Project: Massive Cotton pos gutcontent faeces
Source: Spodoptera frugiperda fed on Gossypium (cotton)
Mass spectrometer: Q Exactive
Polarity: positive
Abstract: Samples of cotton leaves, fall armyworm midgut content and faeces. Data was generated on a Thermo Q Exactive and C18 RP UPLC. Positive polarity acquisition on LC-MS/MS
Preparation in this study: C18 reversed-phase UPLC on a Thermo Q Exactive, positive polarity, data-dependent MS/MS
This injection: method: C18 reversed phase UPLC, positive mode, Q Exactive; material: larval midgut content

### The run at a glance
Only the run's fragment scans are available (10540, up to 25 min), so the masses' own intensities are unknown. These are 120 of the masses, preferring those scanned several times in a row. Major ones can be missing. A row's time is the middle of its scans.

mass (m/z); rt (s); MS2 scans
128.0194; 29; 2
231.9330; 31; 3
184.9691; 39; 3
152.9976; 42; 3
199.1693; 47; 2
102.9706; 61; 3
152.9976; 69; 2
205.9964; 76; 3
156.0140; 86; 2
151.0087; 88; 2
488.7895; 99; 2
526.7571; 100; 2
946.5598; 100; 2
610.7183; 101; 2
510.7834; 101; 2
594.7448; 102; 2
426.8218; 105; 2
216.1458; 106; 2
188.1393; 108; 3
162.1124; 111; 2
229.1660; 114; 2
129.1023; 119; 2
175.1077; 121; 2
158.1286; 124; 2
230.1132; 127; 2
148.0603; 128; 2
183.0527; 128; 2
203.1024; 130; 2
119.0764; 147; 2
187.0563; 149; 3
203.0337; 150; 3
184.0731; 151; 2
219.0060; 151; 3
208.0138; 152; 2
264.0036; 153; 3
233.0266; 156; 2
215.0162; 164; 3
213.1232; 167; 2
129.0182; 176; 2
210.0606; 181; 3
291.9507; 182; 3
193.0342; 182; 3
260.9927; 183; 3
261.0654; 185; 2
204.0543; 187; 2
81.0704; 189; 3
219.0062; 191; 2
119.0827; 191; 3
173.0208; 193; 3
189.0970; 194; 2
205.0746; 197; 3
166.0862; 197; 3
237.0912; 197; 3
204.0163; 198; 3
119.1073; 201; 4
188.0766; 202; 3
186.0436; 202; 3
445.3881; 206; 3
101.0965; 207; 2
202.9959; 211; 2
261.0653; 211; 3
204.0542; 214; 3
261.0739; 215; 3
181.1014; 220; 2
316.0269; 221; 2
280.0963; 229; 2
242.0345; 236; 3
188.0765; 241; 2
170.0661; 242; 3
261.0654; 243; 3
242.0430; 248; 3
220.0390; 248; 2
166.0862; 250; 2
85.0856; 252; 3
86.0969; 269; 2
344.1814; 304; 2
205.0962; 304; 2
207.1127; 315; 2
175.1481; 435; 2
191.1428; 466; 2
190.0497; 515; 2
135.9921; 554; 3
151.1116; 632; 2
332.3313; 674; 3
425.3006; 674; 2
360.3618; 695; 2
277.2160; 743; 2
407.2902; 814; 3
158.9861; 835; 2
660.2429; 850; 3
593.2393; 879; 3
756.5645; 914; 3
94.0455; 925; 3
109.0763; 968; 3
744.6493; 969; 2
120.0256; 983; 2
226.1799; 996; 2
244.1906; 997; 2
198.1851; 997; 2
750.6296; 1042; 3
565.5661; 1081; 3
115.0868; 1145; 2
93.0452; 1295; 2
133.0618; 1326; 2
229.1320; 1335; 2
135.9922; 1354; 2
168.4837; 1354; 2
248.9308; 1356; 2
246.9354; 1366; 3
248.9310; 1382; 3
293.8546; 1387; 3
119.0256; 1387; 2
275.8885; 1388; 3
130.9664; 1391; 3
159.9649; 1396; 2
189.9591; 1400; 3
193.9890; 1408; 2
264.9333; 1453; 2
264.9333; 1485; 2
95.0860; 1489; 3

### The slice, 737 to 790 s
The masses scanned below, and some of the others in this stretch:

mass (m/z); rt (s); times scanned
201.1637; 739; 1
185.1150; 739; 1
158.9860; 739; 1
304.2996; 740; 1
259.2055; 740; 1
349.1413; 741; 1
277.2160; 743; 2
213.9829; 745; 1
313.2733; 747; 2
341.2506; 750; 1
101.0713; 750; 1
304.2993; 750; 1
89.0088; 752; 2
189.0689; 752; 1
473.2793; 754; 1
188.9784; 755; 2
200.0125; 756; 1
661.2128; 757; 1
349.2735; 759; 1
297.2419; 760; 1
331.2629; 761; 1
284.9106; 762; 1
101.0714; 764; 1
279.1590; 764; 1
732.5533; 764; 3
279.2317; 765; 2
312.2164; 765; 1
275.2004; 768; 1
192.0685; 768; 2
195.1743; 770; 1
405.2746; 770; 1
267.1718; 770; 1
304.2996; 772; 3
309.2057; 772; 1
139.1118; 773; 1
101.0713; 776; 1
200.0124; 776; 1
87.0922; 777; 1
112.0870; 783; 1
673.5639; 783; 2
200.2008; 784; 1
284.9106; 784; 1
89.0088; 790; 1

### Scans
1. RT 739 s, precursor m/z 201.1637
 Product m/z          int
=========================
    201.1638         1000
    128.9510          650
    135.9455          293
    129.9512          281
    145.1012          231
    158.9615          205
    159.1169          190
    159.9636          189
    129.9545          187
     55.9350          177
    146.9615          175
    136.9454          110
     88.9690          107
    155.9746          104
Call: Reads as inorganic or metal-containing ion.

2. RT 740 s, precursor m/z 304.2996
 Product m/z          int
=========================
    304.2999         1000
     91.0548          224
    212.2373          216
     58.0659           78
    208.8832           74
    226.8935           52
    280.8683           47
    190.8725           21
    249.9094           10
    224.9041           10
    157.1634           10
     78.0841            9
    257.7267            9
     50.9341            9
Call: Benzododecinium, CCCCCCCCCCCC[N+](C)(C)Cc1ccccc1 or a close isomer (C21H38N, [M]+). Likely class: Benzene and substituted derivatives.
Annotated peaks: 58.0659 C3H8N+ | 91.0548 C7H7+ | 212.2373 C14H30N+ | 304.2999 C21H38N+ (precursor)

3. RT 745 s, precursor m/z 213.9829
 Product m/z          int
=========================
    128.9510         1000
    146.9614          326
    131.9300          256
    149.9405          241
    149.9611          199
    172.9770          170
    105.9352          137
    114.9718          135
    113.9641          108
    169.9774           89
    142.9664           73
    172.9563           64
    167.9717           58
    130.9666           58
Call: Reads as inorganic or metal-containing ion.

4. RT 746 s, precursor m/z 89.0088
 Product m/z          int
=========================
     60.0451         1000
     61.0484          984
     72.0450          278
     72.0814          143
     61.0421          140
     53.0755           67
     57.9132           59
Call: Unknown.

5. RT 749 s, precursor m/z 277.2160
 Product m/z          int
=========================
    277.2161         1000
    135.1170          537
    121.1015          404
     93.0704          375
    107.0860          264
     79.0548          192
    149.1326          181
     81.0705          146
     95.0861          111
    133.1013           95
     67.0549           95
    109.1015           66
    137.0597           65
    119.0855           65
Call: Ion formula C18H29O2+; adduct and structure open.
Annotated peaks: 67.0549 C5H7+ | 79.0548 C6H7+ | 81.0705 C6H9+ | 93.0704 C7H9+ | 95.0861 C7H11+ | 107.0860 C8H11+ | 109.1015 C8H13+ | 119.0855 C9H11+ | 121.1015 C9H13+ | 133.1013 C10H13+ | 135.1170 C10H15+ | 137.0597 C8H9O2+ | 149.1326 C11H17+ | 277.2161 C18H29O2+ (precursor)

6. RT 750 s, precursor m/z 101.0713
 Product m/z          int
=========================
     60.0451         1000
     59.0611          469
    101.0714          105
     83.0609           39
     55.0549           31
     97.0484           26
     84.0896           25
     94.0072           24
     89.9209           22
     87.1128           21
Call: Ion formula probably C4H9N2O+.
Annotated peaks: 59.0611 C2H7N2+ | 60.0451 C2H6NO+ | 101.0714 C4H9N2O+ (precursor)

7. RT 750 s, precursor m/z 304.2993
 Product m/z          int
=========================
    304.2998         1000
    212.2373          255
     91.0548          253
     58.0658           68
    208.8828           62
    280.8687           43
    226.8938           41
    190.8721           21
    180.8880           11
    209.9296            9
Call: Benzododecinium, CCCCCCCCCCCC[N+](C)(C)Cc1ccccc1 or a close isomer (C21H38N, [M]+).
Annotated peaks: 58.0658 C3H8N+ | 91.0548 C7H7+ | 212.2373 C14H30N+ | 304.2998 C21H38N+ (precursor)

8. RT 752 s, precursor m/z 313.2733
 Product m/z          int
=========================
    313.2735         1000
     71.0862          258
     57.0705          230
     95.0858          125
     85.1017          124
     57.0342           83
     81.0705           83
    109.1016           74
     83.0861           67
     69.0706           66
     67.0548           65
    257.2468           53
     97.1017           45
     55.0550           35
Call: Ion formula C19H37O3+; adduct and structure open.
Annotated peaks: 55.0550 C4H7+ | 57.0342 C3H5O+ | 57.0705 C4H9+ | 67.0548 C5H7+ | 69.0706 C5H9+ | 71.0862 C5H11+ | 81.0705 C6H9+ | 83.0861 C6H11+ | 85.1017 C6H13+ | 95.0858 C7H11+ | 97.1017 C7H13+ | 109.1016 C8H13+ | 313.2735 C19H37O3+ (precursor)

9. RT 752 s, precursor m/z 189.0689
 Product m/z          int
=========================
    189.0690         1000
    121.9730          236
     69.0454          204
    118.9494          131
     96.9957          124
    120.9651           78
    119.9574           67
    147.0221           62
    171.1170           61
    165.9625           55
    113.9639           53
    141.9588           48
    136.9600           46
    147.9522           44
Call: Losses from the precursor: C3H6 to 147.0221. Low-mass fragments fit 69.0454 C3H5N2+.

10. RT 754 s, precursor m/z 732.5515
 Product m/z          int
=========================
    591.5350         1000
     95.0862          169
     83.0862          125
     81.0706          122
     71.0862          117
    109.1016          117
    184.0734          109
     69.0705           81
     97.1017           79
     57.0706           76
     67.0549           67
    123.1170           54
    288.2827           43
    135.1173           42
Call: Ion formula C40H79NO8P+; adduct and structure open.
Annotated peaks: 57.0706 C4H9+ | 67.0549 C5H7+ | 69.0705 C5H9+ | 71.0862 C5H11+ | 81.0706 C6H9+ | 83.0862 C6H11+ | 95.0862 C7H11+ | 97.1017 C7H13+ | 109.1016 C8H13+ | 123.1170 C9H15+ | 135.1173 C10H15+ | 184.0734 C5H15NO4P+ | 591.5350 C38H71O4+

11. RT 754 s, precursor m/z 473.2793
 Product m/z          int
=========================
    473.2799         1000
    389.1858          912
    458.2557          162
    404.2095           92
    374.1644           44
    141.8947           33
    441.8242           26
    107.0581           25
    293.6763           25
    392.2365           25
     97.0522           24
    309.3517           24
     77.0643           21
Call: Ion formula probably C30H37N2O3+.
Annotated peaks: 389.1858 C24H25N2O3+ | 404.2095 C25H28N2O3+• | 473.2799 C30H37N2O3+ (precursor)

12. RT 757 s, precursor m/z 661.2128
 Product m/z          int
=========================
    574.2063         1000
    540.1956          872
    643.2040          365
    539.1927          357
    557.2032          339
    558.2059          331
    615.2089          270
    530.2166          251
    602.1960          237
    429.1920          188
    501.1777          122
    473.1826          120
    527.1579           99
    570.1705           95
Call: Formula only (level 4): C32H27F3N8O5, [M+H]+.
Annotated peaks: 558.2059 C29H26F2N7O3+ | 602.1960 C30H26F2N7O5+ | 615.2089 C31H26F3N8O3+ | 643.2040 C32H26F3N8O4+

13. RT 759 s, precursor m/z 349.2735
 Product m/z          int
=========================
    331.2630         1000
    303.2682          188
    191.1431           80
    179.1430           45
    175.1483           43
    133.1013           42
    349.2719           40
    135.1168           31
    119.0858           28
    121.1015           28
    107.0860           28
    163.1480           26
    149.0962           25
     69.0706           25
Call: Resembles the [M+H-H2O]+ spectrum of Prostaglandin A1 (CCCCCC(O)C=CC1C=CC(=O)C1CCCCCCC(=O)O, m/z 319.2268); the precursor differs by +C2H6. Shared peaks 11, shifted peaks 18. Ion formula C22H37O3+. Treat the relationship as a lead only.
Annotated peaks: 69.0706 C5H9+ | 107.0860 C8H11+ | 119.0858 C9H11+ | 121.1015 C9H13+ | 133.1013 C10H13+ | 135.1168 C10H15+ | 163.1480 C12H19+ | 175.1483 C13H19+ | 191.1431 C13H19O+ | 303.2682 C21H35O+ | 331.2630 C22H35O2+ | 349.2719 C22H37O3+ (precursor)

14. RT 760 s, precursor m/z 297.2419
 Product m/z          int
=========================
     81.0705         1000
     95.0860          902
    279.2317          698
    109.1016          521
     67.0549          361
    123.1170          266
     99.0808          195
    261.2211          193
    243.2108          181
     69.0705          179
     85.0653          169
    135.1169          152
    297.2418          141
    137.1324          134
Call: Ion formula C18H33O3+; adduct and structure open.
Annotated peaks: 67.0549 C5H7+ | 69.0705 C5H9+ | 81.0705 C6H9+ | 85.0653 C5H9O+ | 95.0860 C7H11+ | 99.0808 C6H11O+ | 109.1016 C8H13+ | 123.1170 C9H15+ | 135.1169 C10H15+ | 137.1324 C10H17+ | 243.2108 C18H27+ | 297.2418 C18H33O3+ (precursor)

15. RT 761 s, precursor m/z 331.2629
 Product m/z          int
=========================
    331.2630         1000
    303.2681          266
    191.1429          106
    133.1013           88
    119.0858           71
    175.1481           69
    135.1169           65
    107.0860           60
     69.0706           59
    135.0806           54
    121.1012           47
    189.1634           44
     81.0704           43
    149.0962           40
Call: Ion formula C22H35O2+; adduct and structure open.
Annotated peaks: 69.0706 C5H9+ | 81.0704 C6H9+ | 107.0860 C8H11+ | 119.0858 C9H11+ | 121.1012 C9H13+ | 133.1013 C10H13+ | 135.0806 C9H11O+ | 135.1169 C10H15+ | 149.0962 C10H13O+ | 175.1481 C13H19+ | 191.1429 C13H19O+ | 331.2630 C22H35O2+ (precursor)

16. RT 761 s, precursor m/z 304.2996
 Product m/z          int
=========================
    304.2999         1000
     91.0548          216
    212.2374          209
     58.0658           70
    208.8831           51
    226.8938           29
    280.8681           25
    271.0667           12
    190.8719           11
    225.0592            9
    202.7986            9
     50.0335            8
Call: Benzododecinium, CCCCCCCCCCCC[N+](C)(C)Cc1ccccc1 or a close isomer (C21H38N, [M]+). Likely class: Benzene and substituted derivatives.
Annotated peaks: 58.0658 C3H8N+ | 91.0548 C7H7+ | 212.2374 C14H30N+ | 304.2999 C21H38N+ (precursor)

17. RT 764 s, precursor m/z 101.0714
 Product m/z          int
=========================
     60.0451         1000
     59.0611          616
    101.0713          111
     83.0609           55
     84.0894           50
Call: Ion formula C4H9N2O+; adduct and structure open.
Annotated peaks: 59.0611 C2H7N2+ | 60.0451 C2H6NO+ | 83.0609 C4H7N2+ | 101.0713 C4H9N2O+ (precursor)

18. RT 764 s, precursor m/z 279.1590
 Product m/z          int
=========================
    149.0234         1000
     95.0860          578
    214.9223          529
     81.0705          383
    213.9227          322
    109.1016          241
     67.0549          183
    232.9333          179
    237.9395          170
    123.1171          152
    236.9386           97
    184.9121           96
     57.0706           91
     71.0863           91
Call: Ion formula C16H23O4+; adduct and structure open.
Annotated peaks: 57.0706 C4H9+ | 67.0549 C5H7+ | 71.0863 C5H11+ | 81.0705 C6H9+ | 95.0860 C7H11+ | 109.1016 C8H13+ | 123.1171 C9H15+ | 149.0234 C8H5O3+
Structure candidates for C16H22O4 [M+H]+, most likely first: Diisobutyl phthalate, CC(C)COC(=O)c1ccccc1C(=O)OCC(C)C, p=0.07 | Dibutyl phthalate, CCCCOC(=O)c1ccccc1C(=O)OCCCC, p=0.04 | Octyl hydrogen phthalate, CCCCCCCCOC(=O)c1ccccc1C(=O)O, p=0.03 | none of these, p=0.86

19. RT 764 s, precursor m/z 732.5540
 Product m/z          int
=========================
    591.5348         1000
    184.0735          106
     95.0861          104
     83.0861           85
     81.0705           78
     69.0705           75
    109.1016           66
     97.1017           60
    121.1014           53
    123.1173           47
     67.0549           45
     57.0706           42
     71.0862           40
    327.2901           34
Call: Ion formula C40H79NO8P+; adduct and structure open. Likely class: Glycerophospholipids.
Annotated peaks: 57.0706 C4H9+ | 67.0549 C5H7+ | 69.0705 C5H9+ | 71.0862 C5H11+ | 81.0705 C6H9+ | 83.0861 C6H11+ | 95.0861 C7H11+ | 97.1017 C7H13+ | 109.1016 C8H13+ | 121.1014 C9H13+ | 123.1173 C9H15+ | 184.0735 C5H15NO4P+ | 591.5348 C38H71O4+

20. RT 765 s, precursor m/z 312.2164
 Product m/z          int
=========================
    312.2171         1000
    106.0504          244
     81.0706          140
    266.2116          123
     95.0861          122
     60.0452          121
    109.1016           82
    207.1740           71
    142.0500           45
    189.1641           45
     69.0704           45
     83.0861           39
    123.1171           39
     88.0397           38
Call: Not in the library, but it fragments like FA 20:2 amide of serine offset by -84.0939 = -C6H12. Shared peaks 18, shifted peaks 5. Formula C17H29NO4, [M+H]+. The formula is firmer than the structure.
Annotated peaks: 60.0452 C2H6NO+ | 69.0704 C5H9+ | 81.0706 C6H9+ | 83.0861 C6H11+ | 88.0397 C3H6NO2+ | 95.0861 C7H11+ | 106.0504 C3H8NO3+ | 109.1016 C8H13+ | 123.1171 C9H15+ | 189.1641 C14H21+ | 312.2171 C17H30NO4+ (precursor)

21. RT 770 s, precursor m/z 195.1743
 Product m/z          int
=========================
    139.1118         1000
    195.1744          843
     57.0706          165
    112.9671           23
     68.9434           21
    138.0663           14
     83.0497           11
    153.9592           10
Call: Ion formula C13H23O+; adduct and structure open.
Annotated peaks: 57.0706 C4H9+ | 139.1118 C9H15O+ | 195.1744 C13H23O+ (precursor)

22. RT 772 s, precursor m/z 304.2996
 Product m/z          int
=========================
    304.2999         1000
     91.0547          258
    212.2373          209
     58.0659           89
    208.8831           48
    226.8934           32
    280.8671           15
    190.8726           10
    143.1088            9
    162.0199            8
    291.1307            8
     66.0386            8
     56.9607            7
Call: Benzododecinium, CCCCCCCCCCCC[N+](C)(C)Cc1ccccc1 or a close isomer (C21H38N, [M]+). Likely class: Benzene and substituted derivatives.
Annotated peaks: 58.0659 C3H8N+ | 91.0547 C7H7+ | 212.2373 C14H30N+ | 304.2999 C21H38N+ (precursor)

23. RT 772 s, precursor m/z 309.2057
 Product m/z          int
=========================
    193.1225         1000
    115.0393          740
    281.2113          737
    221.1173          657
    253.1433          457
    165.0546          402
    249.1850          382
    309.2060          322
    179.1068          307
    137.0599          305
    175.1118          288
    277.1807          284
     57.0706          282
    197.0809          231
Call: Ion formula C18H29O4+; adduct and structure open.
Annotated peaks: 57.0706 C4H9+ | 115.0393 C5H7O3+ | 137.0599 C8H9O2+ | 165.0546 C9H9O3+ | 175.1118 C12H15O+ | 179.1068 C11H15O2+ | 193.1225 C12H17O2+ | 197.0809 C10H13O4+ | 221.1173 C13H17O3+ | 249.1850 C16H25O2+ | 253.1433 C14H21O4+ | 277.1807 C17H25O3+ | 281.2113 C17H29O3+ | 309.2060 C18H29O4+ (precursor)

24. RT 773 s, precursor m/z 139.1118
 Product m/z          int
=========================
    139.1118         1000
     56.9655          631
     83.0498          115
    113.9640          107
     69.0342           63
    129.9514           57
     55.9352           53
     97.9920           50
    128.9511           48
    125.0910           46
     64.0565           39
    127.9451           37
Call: Ion formula C9H15O+; adduct and structure open. Possibly formed in the source.

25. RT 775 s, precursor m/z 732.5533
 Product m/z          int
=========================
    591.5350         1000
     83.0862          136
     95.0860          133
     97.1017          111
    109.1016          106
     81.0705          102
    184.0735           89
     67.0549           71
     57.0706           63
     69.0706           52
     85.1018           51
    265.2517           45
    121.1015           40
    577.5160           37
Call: Ion formula C40H79NO8P+; adduct and structure open.
Annotated peaks: 57.0706 C4H9+ | 67.0549 C5H7+ | 69.0706 C5H9+ | 81.0705 C6H9+ | 83.0862 C6H11+ | 85.1018 C6H13+ | 95.0860 C7H11+ | 97.1017 C7H13+ | 109.1016 C8H13+ | 121.1015 C9H13+ | 184.0735 C5H15NO4P+ | 591.5350 C38H71O4+

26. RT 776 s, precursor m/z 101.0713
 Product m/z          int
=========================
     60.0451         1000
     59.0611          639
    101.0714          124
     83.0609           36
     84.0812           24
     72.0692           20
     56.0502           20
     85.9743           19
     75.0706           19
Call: Ion formula C4H9N2O+; adduct and structure open.
Annotated peaks: 59.0611 C2H7N2+ | 60.0451 C2H6NO+ | 101.0714 C4H9N2O+ (precursor)

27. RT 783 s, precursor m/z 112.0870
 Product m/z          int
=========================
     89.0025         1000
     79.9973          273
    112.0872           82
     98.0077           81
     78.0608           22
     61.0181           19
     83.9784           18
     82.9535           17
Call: Ion formula probably C5H10N3+. The call may need more than this one scan. Much of the strong signal is not assigned to this ion.

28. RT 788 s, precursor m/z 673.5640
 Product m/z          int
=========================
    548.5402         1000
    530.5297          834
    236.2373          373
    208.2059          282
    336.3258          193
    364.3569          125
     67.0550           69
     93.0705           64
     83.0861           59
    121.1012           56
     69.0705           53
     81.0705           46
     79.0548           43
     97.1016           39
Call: C38H78N2O5P+; most likely C38H77N2O5P as [M+H]+. No structure assigned.
Annotated peaks: 67.0550 C5H7+ | 69.0705 C5H9+ | 79.0548 C6H7+ | 81.0705 C6H9+ | 83.0861 C6H11+ | 93.0705 C7H9+ | 121.1012 C9H13+ | 208.2059 C14H26N+ | 236.2373 C16H30N+ | 530.5297 C36H68NO+ | 548.5402 C36H70NO2+
Structure candidates for C38H77N2O5P [M+H]+, most likely first: CCCCCCCCCCCC=CC(O)C(COP(=O)(O)CCN)NC(=O)CCCCCCCCCCCCCCCCCCC (in silico), p=0.15 | CCCCCCCCCC=CC(O)C(COP(=O)(O)CCN)NC(=O)CCCCCCCCCCCCCCCCCCCCC (in silico), p=0.03 | none of these, p=0.82

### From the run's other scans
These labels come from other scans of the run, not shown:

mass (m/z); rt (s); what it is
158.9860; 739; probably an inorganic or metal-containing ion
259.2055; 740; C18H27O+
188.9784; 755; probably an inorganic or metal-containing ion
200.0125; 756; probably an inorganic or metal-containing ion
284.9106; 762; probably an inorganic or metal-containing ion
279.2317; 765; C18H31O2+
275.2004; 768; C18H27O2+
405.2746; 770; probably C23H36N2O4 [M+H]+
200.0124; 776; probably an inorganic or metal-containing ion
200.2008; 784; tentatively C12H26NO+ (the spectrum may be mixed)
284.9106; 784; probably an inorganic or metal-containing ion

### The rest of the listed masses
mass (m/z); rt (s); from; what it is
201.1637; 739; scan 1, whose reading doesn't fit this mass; no label
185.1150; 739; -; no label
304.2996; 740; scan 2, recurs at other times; Benzododecinium or an isomer, C21H38N [M]+, usually a lab contaminant (perhaps background, or a peak's tail)
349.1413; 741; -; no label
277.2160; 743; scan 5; C18H29O2+
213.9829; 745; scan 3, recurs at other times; probably an inorganic or metal-containing ion (perhaps background, or a peak's tail)
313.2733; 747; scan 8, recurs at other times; C19H37O3+ (perhaps background, or a peak's tail)
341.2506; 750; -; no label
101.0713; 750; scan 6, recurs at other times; tentatively C4H9N2O+ (perhaps background, or a peak's tail)
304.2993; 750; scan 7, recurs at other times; Benzododecinium or an isomer, C21H38N [M]+, usually a lab contaminant (perhaps background, or a peak's tail)
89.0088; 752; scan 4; no label
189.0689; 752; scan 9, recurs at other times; no label (perhaps background, or a peak's tail)
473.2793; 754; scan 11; tentatively C30H37N2O3+
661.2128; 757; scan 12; probably C32H27F3N8O5 [M+H]+
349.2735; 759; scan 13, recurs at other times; C22H37O3+ (perhaps background, or a peak's tail)
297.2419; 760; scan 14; C18H33O3+
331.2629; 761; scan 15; C22H35O2+
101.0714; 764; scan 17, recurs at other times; C4H9N2O+ (perhaps background, or a peak's tail)
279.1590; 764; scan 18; C16H23O4+
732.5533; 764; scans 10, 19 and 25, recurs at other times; C40H79NO8P+ (perhaps background, or a peak's tail)
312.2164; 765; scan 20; probably C17H29NO4 [M+H]+
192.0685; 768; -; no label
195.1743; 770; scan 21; C13H23O+
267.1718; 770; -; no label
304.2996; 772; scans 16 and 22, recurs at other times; Benzododecinium or an isomer, C21H38N [M]+, usually a lab contaminant (perhaps background, or a peak's tail)
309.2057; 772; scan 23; C18H29O4+
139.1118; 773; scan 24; probably C9H15O+
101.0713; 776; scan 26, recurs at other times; C4H9N2O+ (perhaps background, or a peak's tail)
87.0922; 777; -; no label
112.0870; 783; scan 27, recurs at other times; tentatively C5H10N3+ (the spectrum may be mixed) (perhaps background, or a peak's tail)
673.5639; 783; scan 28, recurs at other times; probably C38H77N2O5P [M+H]+ (perhaps background, or a peak's tail)
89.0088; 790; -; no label